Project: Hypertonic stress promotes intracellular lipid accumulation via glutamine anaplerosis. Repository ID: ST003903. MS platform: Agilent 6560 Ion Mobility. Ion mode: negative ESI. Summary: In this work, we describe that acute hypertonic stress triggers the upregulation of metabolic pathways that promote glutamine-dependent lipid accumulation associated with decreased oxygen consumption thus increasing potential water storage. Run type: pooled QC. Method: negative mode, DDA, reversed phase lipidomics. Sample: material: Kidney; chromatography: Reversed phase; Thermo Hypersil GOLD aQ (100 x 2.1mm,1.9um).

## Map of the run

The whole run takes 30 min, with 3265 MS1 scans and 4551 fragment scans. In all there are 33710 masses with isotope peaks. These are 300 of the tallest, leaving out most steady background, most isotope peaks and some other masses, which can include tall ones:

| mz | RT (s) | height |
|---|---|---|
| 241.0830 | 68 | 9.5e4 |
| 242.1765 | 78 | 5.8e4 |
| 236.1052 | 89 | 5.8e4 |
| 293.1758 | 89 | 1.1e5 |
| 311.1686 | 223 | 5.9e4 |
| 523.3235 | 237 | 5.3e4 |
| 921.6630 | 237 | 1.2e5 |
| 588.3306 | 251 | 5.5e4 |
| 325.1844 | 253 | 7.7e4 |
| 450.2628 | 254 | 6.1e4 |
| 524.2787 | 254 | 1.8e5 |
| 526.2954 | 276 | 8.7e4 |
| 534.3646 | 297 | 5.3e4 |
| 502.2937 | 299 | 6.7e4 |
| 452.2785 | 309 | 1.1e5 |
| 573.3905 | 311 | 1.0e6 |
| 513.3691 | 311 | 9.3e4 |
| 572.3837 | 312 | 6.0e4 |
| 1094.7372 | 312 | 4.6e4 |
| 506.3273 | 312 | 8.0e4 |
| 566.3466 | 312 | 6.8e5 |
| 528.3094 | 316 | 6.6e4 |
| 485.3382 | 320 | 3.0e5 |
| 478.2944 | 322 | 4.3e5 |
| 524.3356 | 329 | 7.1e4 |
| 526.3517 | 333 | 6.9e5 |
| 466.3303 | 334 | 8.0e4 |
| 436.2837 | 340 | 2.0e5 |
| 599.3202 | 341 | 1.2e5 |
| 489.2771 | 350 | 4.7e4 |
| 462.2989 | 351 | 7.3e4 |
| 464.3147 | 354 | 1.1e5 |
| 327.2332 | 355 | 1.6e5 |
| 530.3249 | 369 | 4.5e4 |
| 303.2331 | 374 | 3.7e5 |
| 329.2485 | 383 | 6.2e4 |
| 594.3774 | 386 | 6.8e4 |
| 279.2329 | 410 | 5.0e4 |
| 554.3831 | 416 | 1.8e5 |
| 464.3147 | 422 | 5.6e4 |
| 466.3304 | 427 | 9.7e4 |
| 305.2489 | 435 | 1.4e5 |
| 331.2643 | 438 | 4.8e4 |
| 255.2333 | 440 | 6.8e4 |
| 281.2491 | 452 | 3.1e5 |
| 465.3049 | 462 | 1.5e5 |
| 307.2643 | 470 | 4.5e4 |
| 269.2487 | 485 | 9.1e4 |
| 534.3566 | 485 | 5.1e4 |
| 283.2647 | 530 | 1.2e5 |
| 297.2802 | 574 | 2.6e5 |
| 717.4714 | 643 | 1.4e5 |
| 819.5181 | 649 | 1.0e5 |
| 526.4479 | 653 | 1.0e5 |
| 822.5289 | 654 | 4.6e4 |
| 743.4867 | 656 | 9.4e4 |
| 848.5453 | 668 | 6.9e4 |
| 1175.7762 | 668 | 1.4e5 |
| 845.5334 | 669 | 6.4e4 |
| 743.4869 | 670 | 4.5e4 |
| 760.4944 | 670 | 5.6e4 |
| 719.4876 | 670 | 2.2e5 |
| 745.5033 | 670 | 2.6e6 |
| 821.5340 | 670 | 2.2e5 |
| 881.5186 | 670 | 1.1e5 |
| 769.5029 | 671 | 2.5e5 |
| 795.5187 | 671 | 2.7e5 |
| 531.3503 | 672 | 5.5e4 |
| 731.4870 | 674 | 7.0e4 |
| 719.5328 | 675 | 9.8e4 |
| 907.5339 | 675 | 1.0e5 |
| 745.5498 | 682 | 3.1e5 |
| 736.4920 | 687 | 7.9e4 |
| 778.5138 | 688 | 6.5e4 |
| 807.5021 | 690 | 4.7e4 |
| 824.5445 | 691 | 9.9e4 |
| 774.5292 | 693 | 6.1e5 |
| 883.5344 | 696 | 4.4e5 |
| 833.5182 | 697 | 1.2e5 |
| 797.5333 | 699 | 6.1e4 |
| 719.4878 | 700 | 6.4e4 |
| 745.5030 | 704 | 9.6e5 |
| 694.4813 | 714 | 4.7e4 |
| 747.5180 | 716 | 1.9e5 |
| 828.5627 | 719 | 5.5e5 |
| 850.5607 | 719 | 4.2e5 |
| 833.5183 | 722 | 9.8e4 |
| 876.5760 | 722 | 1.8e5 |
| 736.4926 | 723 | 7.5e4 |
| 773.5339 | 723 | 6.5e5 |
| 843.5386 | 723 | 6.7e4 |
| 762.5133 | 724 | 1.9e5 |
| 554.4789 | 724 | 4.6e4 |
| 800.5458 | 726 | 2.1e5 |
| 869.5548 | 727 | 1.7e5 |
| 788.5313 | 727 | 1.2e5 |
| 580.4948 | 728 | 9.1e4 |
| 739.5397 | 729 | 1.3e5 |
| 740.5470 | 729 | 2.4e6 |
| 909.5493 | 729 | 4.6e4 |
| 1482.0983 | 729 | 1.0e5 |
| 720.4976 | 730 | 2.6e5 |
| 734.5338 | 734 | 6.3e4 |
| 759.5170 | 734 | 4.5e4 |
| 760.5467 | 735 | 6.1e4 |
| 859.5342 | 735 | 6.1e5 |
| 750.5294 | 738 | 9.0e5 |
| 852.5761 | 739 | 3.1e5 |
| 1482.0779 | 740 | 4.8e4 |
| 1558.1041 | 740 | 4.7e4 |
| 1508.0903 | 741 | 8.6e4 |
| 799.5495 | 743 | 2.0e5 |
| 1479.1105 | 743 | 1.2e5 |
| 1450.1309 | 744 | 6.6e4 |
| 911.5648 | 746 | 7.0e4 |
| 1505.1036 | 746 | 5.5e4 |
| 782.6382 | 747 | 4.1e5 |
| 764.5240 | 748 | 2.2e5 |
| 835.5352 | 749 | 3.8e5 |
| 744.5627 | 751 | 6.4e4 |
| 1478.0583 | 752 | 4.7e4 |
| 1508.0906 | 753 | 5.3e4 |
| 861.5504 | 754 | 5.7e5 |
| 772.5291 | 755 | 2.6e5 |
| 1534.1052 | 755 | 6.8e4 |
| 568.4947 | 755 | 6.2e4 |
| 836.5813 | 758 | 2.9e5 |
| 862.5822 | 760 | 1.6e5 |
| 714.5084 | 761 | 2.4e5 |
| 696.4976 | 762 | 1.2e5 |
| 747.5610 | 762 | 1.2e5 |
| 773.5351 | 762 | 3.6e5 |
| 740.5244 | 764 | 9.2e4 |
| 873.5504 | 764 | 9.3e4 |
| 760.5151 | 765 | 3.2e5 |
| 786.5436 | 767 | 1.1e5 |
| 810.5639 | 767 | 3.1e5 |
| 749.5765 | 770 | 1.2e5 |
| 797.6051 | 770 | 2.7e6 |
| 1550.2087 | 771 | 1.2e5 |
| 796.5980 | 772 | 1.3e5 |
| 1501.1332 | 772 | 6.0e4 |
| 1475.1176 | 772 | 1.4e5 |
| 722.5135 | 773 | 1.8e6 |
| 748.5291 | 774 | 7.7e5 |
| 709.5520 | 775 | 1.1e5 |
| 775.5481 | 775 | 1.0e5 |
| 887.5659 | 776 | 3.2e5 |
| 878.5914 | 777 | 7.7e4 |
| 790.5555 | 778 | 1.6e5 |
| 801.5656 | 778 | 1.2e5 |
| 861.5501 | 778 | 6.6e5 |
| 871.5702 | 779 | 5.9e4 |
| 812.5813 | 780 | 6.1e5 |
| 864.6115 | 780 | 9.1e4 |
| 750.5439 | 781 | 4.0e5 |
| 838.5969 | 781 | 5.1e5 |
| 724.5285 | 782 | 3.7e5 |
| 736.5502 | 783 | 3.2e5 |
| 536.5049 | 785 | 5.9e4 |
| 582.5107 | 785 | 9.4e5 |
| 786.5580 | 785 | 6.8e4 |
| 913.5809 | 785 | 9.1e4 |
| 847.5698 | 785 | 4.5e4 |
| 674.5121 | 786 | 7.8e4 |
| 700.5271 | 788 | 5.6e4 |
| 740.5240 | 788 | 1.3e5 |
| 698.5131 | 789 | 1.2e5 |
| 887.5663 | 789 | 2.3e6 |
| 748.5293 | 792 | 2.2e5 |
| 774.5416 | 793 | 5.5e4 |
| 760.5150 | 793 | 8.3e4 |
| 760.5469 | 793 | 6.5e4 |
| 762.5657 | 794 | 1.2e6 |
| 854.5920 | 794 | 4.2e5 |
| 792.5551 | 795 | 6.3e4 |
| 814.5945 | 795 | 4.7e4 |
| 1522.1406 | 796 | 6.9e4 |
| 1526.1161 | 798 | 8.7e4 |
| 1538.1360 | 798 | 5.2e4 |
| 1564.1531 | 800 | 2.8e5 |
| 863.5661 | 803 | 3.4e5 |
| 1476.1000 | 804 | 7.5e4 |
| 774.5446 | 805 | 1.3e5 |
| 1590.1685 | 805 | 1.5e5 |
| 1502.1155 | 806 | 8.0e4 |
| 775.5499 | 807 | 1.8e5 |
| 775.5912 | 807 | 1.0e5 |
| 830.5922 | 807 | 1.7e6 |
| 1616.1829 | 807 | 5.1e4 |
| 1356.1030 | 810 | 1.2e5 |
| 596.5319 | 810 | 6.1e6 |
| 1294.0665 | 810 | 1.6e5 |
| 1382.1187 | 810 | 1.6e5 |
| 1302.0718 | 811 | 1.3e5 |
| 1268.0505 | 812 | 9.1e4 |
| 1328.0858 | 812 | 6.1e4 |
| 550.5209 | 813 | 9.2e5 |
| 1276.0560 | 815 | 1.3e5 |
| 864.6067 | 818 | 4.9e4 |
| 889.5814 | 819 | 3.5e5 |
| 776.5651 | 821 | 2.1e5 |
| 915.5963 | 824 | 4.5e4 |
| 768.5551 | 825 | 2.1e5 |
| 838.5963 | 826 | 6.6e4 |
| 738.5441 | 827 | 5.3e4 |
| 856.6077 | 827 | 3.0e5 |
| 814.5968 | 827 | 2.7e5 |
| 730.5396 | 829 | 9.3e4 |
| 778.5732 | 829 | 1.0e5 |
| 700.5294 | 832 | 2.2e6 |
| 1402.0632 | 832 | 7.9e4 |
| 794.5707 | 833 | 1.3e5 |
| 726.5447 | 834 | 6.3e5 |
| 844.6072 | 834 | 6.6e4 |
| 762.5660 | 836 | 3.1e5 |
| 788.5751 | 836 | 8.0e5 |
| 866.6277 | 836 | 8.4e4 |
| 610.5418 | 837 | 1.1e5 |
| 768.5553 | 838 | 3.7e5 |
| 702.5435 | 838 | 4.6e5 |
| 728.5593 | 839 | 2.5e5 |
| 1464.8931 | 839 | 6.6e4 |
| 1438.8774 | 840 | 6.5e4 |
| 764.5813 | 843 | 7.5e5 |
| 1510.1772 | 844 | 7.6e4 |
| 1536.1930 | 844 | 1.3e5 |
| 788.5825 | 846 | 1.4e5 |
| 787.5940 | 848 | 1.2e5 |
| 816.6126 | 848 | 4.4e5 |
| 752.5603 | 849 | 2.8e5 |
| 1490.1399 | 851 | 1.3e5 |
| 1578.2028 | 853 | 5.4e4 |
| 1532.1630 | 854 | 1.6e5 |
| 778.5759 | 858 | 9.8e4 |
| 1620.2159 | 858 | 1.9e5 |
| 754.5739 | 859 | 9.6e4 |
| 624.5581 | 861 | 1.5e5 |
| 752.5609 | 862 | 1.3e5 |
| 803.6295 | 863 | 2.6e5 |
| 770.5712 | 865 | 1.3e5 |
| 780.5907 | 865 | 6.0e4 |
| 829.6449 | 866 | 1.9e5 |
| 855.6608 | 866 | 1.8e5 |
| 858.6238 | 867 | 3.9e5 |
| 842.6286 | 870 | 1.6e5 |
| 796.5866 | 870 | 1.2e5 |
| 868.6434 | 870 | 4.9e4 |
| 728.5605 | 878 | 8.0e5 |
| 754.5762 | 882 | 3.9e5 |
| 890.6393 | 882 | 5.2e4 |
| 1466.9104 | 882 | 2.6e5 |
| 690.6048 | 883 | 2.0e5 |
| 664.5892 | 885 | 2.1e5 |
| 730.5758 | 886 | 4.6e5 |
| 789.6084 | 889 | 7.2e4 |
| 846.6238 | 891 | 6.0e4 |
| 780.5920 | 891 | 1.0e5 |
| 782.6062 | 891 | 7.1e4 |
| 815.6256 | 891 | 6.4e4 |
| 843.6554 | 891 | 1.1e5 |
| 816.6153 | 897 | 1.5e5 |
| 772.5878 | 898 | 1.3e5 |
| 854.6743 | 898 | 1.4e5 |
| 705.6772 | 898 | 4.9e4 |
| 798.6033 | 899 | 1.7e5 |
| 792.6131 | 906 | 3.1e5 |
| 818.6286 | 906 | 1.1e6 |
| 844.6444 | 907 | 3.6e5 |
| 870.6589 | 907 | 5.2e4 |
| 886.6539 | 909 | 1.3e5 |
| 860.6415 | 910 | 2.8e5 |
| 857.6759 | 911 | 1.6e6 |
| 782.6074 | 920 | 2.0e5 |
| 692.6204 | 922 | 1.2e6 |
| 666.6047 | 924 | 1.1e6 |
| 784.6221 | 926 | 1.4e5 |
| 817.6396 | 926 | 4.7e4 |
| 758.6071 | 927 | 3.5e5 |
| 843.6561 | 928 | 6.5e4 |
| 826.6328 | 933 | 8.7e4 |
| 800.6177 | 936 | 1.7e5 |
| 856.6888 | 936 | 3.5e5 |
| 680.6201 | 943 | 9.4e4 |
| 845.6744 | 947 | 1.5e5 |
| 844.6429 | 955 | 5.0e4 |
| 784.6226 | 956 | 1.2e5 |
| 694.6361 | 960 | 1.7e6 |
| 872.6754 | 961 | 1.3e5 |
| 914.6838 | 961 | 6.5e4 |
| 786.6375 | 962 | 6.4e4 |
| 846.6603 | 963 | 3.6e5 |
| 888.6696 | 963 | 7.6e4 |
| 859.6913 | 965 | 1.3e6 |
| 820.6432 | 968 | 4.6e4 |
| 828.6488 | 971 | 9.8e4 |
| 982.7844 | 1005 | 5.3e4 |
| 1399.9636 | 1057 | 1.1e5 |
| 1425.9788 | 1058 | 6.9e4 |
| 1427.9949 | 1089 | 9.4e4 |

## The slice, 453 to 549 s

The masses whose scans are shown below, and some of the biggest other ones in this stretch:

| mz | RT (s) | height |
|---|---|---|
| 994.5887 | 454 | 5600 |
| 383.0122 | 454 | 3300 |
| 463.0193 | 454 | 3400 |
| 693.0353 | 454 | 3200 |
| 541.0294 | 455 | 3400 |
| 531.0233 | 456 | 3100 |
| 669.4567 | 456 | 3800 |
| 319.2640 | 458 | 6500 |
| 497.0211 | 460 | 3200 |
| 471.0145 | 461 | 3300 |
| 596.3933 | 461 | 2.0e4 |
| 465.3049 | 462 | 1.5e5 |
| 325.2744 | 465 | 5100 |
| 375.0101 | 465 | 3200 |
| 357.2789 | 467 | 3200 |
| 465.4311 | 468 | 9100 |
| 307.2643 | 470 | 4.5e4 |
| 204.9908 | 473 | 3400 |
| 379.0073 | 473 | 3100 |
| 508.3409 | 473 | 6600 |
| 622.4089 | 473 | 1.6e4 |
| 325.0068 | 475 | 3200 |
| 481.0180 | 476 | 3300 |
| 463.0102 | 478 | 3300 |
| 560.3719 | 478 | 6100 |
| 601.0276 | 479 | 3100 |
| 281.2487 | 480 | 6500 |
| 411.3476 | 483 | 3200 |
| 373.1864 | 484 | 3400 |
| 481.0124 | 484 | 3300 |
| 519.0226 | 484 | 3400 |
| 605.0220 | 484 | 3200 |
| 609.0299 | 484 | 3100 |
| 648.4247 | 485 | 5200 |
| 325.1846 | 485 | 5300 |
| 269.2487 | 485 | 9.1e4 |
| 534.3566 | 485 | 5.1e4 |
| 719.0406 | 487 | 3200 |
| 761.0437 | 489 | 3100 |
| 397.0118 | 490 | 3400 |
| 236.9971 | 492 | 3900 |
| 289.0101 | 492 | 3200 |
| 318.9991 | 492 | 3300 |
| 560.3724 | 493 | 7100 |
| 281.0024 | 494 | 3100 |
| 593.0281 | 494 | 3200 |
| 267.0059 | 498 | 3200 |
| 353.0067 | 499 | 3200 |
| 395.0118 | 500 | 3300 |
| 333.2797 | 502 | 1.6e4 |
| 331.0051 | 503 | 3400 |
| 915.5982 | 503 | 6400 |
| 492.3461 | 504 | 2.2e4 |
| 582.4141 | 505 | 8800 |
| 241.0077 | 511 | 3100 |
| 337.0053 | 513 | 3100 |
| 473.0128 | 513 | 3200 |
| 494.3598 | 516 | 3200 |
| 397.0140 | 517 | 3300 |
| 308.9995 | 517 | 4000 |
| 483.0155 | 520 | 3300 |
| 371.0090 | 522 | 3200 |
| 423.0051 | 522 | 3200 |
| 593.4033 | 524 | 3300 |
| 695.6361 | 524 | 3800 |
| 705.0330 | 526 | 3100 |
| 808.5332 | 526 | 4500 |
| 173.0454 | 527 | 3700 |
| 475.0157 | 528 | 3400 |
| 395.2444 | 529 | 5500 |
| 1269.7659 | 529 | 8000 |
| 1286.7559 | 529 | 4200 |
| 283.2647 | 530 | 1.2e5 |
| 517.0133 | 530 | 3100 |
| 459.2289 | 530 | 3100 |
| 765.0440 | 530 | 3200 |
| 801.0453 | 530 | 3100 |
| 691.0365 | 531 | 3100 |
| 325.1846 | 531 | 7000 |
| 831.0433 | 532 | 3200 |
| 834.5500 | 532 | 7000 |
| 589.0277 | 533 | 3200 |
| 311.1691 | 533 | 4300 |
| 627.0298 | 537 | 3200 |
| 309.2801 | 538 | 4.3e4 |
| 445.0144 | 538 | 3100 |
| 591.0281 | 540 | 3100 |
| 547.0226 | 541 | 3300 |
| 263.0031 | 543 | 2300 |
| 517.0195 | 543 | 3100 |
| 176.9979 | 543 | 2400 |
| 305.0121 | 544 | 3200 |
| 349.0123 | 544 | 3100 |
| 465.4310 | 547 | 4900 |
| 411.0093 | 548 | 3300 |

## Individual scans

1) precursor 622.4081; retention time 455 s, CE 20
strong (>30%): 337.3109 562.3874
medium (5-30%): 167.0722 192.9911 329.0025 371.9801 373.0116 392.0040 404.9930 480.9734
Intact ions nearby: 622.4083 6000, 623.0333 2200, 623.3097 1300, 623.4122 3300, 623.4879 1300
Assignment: Level 3: LPC 22:1 | C30H60NO7P | [M+HCOO]-.
Annotated peaks: 562.3874 C29H57NO7P- (loss of C2H4O2); 337.3109 C22H41O2-; 192.9911 C5H6O6P-

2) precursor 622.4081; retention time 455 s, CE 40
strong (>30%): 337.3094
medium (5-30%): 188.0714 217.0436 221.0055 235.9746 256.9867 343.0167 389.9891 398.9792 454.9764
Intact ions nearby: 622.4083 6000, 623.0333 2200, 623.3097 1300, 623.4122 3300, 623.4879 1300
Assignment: A weak lead: LPC 22:1, C30H60NO7P, [M+HCOO]-.
Annotated peaks: 337.3094 C22H41O2-; 221.0055 C3H10O9P-; 188.0714 C11H10NO2-

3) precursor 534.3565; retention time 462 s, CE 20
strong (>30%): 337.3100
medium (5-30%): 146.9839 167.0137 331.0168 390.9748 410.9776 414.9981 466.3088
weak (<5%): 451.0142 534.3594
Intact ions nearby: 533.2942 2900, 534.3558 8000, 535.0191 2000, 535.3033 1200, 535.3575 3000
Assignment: Best ion formula, uncertain: C27H53NO7P-. Class: Glycerophospholipids.
Annotated peaks: 534.3594 C27H53NO7P- precursor; 466.3088 C26H45NO4P-; 337.3100 C22H41O2-; 146.9839 C4H4O4P-

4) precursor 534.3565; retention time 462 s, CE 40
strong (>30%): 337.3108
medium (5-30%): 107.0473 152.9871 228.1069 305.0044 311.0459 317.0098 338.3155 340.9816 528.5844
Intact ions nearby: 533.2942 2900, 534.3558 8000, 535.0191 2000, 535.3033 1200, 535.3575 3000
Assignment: A weak lead: LPE 22:1, C27H54NO7P, [M-H]-.
Annotated peaks: 337.3108 C22H41O2-

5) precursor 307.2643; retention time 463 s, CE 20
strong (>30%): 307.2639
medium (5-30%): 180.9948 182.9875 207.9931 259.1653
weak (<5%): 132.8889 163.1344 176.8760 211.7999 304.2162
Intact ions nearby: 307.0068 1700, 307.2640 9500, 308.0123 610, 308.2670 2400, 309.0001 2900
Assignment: Best ion formula, uncertain: C20H35O2-.

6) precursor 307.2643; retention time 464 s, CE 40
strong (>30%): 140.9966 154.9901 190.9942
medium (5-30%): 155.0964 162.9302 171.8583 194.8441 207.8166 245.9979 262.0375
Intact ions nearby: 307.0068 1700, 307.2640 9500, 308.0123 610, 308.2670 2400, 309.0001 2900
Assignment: Best ion formula, uncertain: C20H35O2-. Some main peaks are unassigned, so the spectrum may be mixed.

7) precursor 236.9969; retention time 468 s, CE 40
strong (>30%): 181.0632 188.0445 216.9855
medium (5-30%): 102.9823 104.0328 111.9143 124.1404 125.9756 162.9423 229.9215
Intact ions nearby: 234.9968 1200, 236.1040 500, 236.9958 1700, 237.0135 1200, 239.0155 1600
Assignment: No annotation.

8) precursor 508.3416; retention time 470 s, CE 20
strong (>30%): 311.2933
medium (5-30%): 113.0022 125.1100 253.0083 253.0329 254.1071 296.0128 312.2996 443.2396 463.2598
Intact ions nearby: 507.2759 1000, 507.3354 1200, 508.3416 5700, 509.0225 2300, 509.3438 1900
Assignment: Best ion formula, uncertain: C25H51NO7P-.

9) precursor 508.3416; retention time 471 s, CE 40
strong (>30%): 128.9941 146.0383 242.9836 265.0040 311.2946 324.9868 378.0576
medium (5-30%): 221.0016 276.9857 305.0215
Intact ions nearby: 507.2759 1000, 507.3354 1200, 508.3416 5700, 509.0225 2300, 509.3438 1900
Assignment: Best ion formula, uncertain: C25H51NO7P-. Some main peaks are unassigned, so the spectrum may be mixed.

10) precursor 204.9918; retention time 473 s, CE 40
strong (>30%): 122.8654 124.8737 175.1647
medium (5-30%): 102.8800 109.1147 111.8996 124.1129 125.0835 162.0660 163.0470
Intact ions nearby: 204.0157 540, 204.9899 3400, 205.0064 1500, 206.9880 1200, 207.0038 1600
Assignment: No confident match or formula.

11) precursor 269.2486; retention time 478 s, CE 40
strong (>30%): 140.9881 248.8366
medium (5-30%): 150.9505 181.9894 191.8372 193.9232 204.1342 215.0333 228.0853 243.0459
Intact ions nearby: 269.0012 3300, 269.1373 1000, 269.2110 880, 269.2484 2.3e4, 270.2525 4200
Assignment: Ion formula C17H33O2-; adduct and structure open. Some main peaks are unassigned, so the spectrum may be mixed.

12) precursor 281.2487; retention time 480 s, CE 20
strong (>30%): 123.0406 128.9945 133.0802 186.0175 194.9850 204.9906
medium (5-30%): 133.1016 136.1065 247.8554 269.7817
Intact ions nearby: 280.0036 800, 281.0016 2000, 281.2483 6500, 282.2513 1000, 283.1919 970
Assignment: Best ion formula, uncertain: C18H33O2-. Some main peaks are unassigned, so the spectrum may be mixed.

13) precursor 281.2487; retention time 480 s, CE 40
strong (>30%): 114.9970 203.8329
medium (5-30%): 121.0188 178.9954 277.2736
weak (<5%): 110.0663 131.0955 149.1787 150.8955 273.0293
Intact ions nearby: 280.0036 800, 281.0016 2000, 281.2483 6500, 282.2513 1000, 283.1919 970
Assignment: Ion formula C18H33O2-; adduct and structure open. Some main peaks are unassigned, so the spectrum may be mixed.

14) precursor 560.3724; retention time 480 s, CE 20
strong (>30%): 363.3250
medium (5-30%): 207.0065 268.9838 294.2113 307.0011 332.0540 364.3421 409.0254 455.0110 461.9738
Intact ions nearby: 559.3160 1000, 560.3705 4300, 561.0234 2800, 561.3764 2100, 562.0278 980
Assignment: Best ion formula, uncertain: C29H55NO7P-. Class: Glycerophospholipids. The spectrum may be mixed.
Annotated peaks: 363.3250 C24H43O2-; 207.0065 C6H8O6P-

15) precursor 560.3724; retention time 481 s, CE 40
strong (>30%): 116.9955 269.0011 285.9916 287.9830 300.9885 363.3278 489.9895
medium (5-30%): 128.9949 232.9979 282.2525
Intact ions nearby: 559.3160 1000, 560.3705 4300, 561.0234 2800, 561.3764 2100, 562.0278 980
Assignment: Best ion formula, uncertain: C29H55NO7P-. The spectrum may be mixed.

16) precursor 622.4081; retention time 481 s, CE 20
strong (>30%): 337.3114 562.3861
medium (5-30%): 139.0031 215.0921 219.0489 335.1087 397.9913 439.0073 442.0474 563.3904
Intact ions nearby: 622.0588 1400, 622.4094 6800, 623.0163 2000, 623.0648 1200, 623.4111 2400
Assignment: Fragments are those of a lysophosphatidylcholine. Mass fits LPC 22:1, C30H60NO7P, as [M+HCOO]-.
Annotated peaks: 562.3861 C29H57NO7P- (loss of C2H4O2); 337.3114 C22H41O2-; 215.0921 C10H15O5-

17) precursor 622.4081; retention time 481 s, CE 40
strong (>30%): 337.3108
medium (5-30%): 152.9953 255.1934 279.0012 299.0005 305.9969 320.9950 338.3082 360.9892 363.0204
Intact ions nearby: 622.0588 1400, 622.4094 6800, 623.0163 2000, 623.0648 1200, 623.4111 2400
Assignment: A weak lead: LPC 22:1, C30H60NO7P, [M+HCOO]-.
Annotated peaks: 337.3108 C22H41O2-; 152.9953 C3H6O5P-

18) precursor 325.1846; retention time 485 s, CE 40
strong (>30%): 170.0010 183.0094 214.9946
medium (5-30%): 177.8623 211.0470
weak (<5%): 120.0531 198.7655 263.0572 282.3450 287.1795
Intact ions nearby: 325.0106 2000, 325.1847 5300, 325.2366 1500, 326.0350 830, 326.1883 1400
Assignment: Best ion formula, uncertain: C18H29O3S-. Some main peaks are unassigned, so the spectrum may be mixed.

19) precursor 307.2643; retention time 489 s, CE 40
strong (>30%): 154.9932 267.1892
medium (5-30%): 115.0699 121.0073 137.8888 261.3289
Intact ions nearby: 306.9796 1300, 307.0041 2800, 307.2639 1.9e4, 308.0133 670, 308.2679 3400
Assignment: Best ion formula, uncertain: C20H35O2-. Some main peaks are unassigned, so the spectrum may be mixed.

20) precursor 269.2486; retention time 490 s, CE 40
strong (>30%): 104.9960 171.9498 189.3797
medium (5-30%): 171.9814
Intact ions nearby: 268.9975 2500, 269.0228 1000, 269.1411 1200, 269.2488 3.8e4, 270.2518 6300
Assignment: Ion formula C17H33O2-; adduct and structure open. Some main peaks are unassigned, so the spectrum may be mixed.

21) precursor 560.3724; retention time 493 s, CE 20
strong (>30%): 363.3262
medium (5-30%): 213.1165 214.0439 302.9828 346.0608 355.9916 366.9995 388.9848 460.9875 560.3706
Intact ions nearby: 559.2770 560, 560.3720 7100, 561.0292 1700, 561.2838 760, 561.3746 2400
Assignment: A weak lead: LPE 24:2, C29H56NO7P, [M-H]-.
Annotated peaks: 560.3706 C29H55NO7P- precursor; 363.3262 C24H43O2-

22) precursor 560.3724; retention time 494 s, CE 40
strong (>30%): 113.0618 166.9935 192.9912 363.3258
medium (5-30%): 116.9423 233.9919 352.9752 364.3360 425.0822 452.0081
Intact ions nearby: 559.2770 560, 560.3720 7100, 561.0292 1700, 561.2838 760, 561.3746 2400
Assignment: Best ion formula, uncertain: C29H55NO7P-. A better scan would help confirm this.

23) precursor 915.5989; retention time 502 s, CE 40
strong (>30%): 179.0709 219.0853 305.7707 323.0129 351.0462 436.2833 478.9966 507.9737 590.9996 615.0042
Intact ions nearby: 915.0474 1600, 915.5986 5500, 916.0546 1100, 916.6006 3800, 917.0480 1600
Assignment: Best ion formula, uncertain: C56H83O10-. Some main peaks are unassigned, so the spectrum may be mixed.

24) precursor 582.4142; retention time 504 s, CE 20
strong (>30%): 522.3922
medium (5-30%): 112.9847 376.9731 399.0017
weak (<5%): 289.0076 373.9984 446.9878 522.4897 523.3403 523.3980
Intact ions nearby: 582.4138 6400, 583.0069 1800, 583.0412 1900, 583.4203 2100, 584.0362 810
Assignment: Losses from the precursor: C2H4O2 to 522.3922. Candidate ion formulas, none certain: C29H61NO8P- 0.42.

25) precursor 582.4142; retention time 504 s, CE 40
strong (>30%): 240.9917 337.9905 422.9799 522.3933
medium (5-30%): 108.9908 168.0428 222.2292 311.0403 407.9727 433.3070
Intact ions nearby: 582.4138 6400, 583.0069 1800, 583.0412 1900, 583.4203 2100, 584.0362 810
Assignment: Best ion formula, uncertain: C29H61NO8P-. Some main peaks are unassigned, so the spectrum may be mixed.

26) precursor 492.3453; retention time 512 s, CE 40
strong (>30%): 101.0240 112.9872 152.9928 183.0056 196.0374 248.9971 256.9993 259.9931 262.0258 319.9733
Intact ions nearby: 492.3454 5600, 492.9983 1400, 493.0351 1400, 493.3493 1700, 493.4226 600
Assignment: Candidate ion formulas, none certain: C25H51NO6P- 0.83. Top candidate: [M-H]- of C25H52NO6P. If C25H51NO6P-: fragments: 196.0374 C5H11NO5P-, 183.0056 C4H8O6P-, 101.0240 C4H5O3-.

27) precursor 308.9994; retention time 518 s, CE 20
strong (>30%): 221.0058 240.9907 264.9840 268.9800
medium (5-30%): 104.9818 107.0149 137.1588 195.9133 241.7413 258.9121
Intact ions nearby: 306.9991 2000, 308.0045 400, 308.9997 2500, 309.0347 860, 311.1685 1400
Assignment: Best ion formula, uncertain: C12H3F6O3-. Some main peaks are unassigned, so the spectrum may be mixed.

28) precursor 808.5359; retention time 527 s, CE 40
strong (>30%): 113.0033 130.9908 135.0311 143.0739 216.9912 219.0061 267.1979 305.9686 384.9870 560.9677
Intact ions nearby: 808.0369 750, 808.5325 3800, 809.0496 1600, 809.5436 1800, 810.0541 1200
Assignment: No annotation. The spectrum may be mixed.

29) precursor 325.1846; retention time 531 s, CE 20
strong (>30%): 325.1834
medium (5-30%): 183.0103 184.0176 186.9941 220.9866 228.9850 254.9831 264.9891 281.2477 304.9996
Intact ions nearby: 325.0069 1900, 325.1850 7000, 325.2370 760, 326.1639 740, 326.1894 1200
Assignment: Best ion formula, uncertain: C18H29O3S-. A better scan would help confirm this.

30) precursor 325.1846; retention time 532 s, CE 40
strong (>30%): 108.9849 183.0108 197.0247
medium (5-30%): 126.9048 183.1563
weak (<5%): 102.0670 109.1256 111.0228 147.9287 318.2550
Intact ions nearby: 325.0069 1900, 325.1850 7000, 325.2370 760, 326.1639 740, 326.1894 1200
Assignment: Tentatively Dodecylbenzenesulfonic acid, CCCCCCCCCCCCc1ccc(S(=O)(=O)O)cc1 or a related isomer (C18H30O3S, [M-H]-). Some main peaks are unassigned, so the spectrum may be mixed.

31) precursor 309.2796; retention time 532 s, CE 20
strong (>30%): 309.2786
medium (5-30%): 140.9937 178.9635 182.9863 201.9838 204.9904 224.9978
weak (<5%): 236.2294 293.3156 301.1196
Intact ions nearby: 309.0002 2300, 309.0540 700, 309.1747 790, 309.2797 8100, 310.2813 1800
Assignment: Best ion formula, uncertain: C20H37O2-. Some main peaks are unassigned, so the spectrum may be mixed.

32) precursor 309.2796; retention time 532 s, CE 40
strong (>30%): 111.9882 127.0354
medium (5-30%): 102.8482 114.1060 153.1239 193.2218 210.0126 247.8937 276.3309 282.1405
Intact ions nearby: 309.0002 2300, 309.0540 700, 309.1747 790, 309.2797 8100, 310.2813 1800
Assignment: Best ion formula, uncertain: C20H37O2-. Some main peaks are unassigned, so the spectrum may be mixed.

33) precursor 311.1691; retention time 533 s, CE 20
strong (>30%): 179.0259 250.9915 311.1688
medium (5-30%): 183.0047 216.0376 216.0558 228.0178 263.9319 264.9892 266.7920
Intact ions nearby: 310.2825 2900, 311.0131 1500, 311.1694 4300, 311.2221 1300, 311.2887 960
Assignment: Best ion formula, uncertain: C17H27O3S-. A better scan would help confirm this. Some main peaks are unassigned, so the spectrum may be mixed. The spectrum may be mixed.

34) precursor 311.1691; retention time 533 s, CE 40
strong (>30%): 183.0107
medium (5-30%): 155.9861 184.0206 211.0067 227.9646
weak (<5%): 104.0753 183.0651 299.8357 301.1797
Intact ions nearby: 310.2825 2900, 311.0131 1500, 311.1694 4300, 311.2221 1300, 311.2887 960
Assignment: Ion C17H27O3S-, likely [M-H]- of C17H28O3S; structure open. Class: Benzene and substituted derivatives. The spectrum may be mixed.
Ranked candidates for C17H28O3S [M-H]-: 4-undecylbenzenesulfonic acid, CCCCCCCCCCCc1ccc(S(=O)(=O)O)cc1 0.44; C11-LAS, CCCCCCC(CCCC)c1ccc(S(=O)(=O)O)cc1 0.04; none of these 0.52
Annotated peaks: 183.0107 C8H7O3S-

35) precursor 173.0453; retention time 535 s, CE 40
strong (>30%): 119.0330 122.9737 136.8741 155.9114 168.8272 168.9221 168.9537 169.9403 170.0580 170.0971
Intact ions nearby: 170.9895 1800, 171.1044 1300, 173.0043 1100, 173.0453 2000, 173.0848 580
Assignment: Best ion formula, uncertain: C7H9O5-. Some main peaks are unassigned, so the spectrum may be mixed.

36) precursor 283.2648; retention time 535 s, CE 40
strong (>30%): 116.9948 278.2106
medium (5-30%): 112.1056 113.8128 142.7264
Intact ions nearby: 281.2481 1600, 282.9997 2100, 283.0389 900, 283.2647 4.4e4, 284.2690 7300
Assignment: Best ion formula, uncertain: C18H35O2-. Some main peaks are unassigned, so the spectrum may be mixed.

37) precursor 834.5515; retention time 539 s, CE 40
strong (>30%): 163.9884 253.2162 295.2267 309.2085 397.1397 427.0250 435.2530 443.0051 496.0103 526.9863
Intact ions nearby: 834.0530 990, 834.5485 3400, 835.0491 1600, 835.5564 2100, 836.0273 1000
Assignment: Best ion formula, uncertain: C43H81NO12P-. The spectrum may be mixed.

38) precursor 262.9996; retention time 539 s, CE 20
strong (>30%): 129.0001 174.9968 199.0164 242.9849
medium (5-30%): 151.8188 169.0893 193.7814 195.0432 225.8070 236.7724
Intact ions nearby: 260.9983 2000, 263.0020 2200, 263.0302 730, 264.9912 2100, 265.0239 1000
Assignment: Best ion formula, uncertain: C9H9Cl2N2O3-.

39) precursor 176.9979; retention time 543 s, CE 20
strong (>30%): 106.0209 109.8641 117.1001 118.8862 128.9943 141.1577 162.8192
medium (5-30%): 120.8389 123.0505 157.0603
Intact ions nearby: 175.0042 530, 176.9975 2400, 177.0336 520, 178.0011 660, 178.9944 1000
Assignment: Losses from the precursor: CH4S to 128.9943.

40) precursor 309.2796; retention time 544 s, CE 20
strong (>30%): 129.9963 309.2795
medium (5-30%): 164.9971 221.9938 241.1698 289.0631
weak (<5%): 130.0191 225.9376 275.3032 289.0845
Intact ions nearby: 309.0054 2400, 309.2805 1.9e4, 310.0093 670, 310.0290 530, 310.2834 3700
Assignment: Best ion formula, uncertain: C20H37O2-.

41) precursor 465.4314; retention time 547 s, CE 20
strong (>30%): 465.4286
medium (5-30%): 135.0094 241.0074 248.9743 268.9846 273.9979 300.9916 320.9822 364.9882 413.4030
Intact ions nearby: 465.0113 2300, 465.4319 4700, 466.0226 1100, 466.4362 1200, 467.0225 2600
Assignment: Best ion formula, uncertain: C30H57O3-. The spectrum may be mixed.

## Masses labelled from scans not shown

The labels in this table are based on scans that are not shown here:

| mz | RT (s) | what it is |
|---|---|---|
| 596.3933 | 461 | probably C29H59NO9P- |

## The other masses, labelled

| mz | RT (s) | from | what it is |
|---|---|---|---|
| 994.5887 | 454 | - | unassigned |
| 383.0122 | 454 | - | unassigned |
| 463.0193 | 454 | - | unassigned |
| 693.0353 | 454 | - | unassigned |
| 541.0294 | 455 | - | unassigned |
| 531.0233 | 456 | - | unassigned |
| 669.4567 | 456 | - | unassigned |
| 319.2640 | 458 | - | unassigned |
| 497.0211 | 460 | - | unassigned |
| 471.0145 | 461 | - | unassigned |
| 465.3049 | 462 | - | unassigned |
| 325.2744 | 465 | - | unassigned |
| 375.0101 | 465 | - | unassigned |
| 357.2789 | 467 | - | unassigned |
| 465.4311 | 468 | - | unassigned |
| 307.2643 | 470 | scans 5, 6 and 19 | tentatively C20H35O2- |
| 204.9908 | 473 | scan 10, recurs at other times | unassigned (perhaps background, or a peak's tail) |
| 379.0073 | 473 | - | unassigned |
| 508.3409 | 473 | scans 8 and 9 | tentatively C25H51NO7P- |
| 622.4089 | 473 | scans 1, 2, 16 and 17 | LPC 22:1, C30H60NO7P [M+HCOO]- |
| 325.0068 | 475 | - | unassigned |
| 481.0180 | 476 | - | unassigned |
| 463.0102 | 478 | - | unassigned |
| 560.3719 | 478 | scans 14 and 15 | tentatively C29H55NO7P- (the spectrum may be mixed) |
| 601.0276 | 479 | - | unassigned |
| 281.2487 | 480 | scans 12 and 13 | tentatively C18H33O2- (the spectrum may be mixed) |
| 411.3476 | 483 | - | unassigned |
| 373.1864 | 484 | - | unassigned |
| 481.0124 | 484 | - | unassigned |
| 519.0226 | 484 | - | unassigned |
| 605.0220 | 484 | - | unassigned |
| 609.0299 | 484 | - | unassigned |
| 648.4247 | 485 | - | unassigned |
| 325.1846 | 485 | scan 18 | tentatively C18H29O3S- (the spectrum may be mixed) |
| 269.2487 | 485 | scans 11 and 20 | probably C17H33O2- (the spectrum may be mixed) |
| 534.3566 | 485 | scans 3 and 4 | tentatively LPE 22:1, C27H54NO7P [M-H]- |
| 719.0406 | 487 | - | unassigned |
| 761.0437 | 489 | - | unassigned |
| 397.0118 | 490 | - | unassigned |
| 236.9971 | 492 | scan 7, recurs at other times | unassigned (perhaps background, or a peak's tail) |
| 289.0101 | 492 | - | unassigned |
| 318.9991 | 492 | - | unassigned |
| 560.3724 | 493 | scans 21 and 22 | tentatively LPE 24:2, C29H56NO7P [M-H]- |
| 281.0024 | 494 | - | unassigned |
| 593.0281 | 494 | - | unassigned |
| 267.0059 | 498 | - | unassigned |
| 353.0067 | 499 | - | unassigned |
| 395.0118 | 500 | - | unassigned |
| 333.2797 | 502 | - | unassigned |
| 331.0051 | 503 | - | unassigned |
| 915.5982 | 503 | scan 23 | tentatively C56H83O10- (the spectrum may be mixed) |
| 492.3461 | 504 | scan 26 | unassigned |
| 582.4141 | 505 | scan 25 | tentatively C29H61NO8P- (the spectrum may be mixed) |
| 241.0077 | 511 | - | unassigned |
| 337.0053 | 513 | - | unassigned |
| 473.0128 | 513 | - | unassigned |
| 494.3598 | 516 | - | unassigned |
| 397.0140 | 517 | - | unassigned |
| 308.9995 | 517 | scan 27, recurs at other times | tentatively C12H3F6O3- (the spectrum may be mixed) (perhaps background, or a peak's tail) |
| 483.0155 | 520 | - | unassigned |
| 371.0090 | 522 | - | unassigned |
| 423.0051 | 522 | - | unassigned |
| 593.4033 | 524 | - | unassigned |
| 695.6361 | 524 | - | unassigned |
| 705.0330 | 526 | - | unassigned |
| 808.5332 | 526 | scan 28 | unassigned |
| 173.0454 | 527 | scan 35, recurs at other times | tentatively C7H9O5- (the spectrum may be mixed) (perhaps background, or a peak's tail) |
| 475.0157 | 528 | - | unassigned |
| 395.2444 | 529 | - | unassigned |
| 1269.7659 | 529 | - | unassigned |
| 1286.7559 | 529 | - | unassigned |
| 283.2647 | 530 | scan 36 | tentatively C18H35O2- (the spectrum may be mixed) |
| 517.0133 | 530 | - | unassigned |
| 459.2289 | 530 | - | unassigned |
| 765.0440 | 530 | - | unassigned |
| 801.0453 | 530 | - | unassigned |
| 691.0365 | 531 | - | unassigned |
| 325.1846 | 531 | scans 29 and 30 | tentatively Dodecylbenzenesulfonic acid or an isomer, C18H30O3S [M-H]- (the spectrum may be mixed), usually a lab contaminant |
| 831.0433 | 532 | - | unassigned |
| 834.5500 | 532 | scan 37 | tentatively C43H81NO12P- (the spectrum may be mixed) |
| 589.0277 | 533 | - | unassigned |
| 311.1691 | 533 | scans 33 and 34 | probably C17H28O3S [M-H]- (the spectrum may be mixed) |
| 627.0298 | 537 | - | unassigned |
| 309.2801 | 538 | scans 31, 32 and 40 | tentatively C20H37O2- (the spectrum may be mixed) |
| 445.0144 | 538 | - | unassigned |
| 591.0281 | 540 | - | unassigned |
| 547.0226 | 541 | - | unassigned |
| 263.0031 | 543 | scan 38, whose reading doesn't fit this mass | unassigned |
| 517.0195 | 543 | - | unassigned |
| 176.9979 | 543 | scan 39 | unassigned |
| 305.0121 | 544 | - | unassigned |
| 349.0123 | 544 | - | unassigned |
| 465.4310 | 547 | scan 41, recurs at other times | tentatively C30H57O3- (the spectrum may be mixed) (perhaps background, or a peak's tail) |
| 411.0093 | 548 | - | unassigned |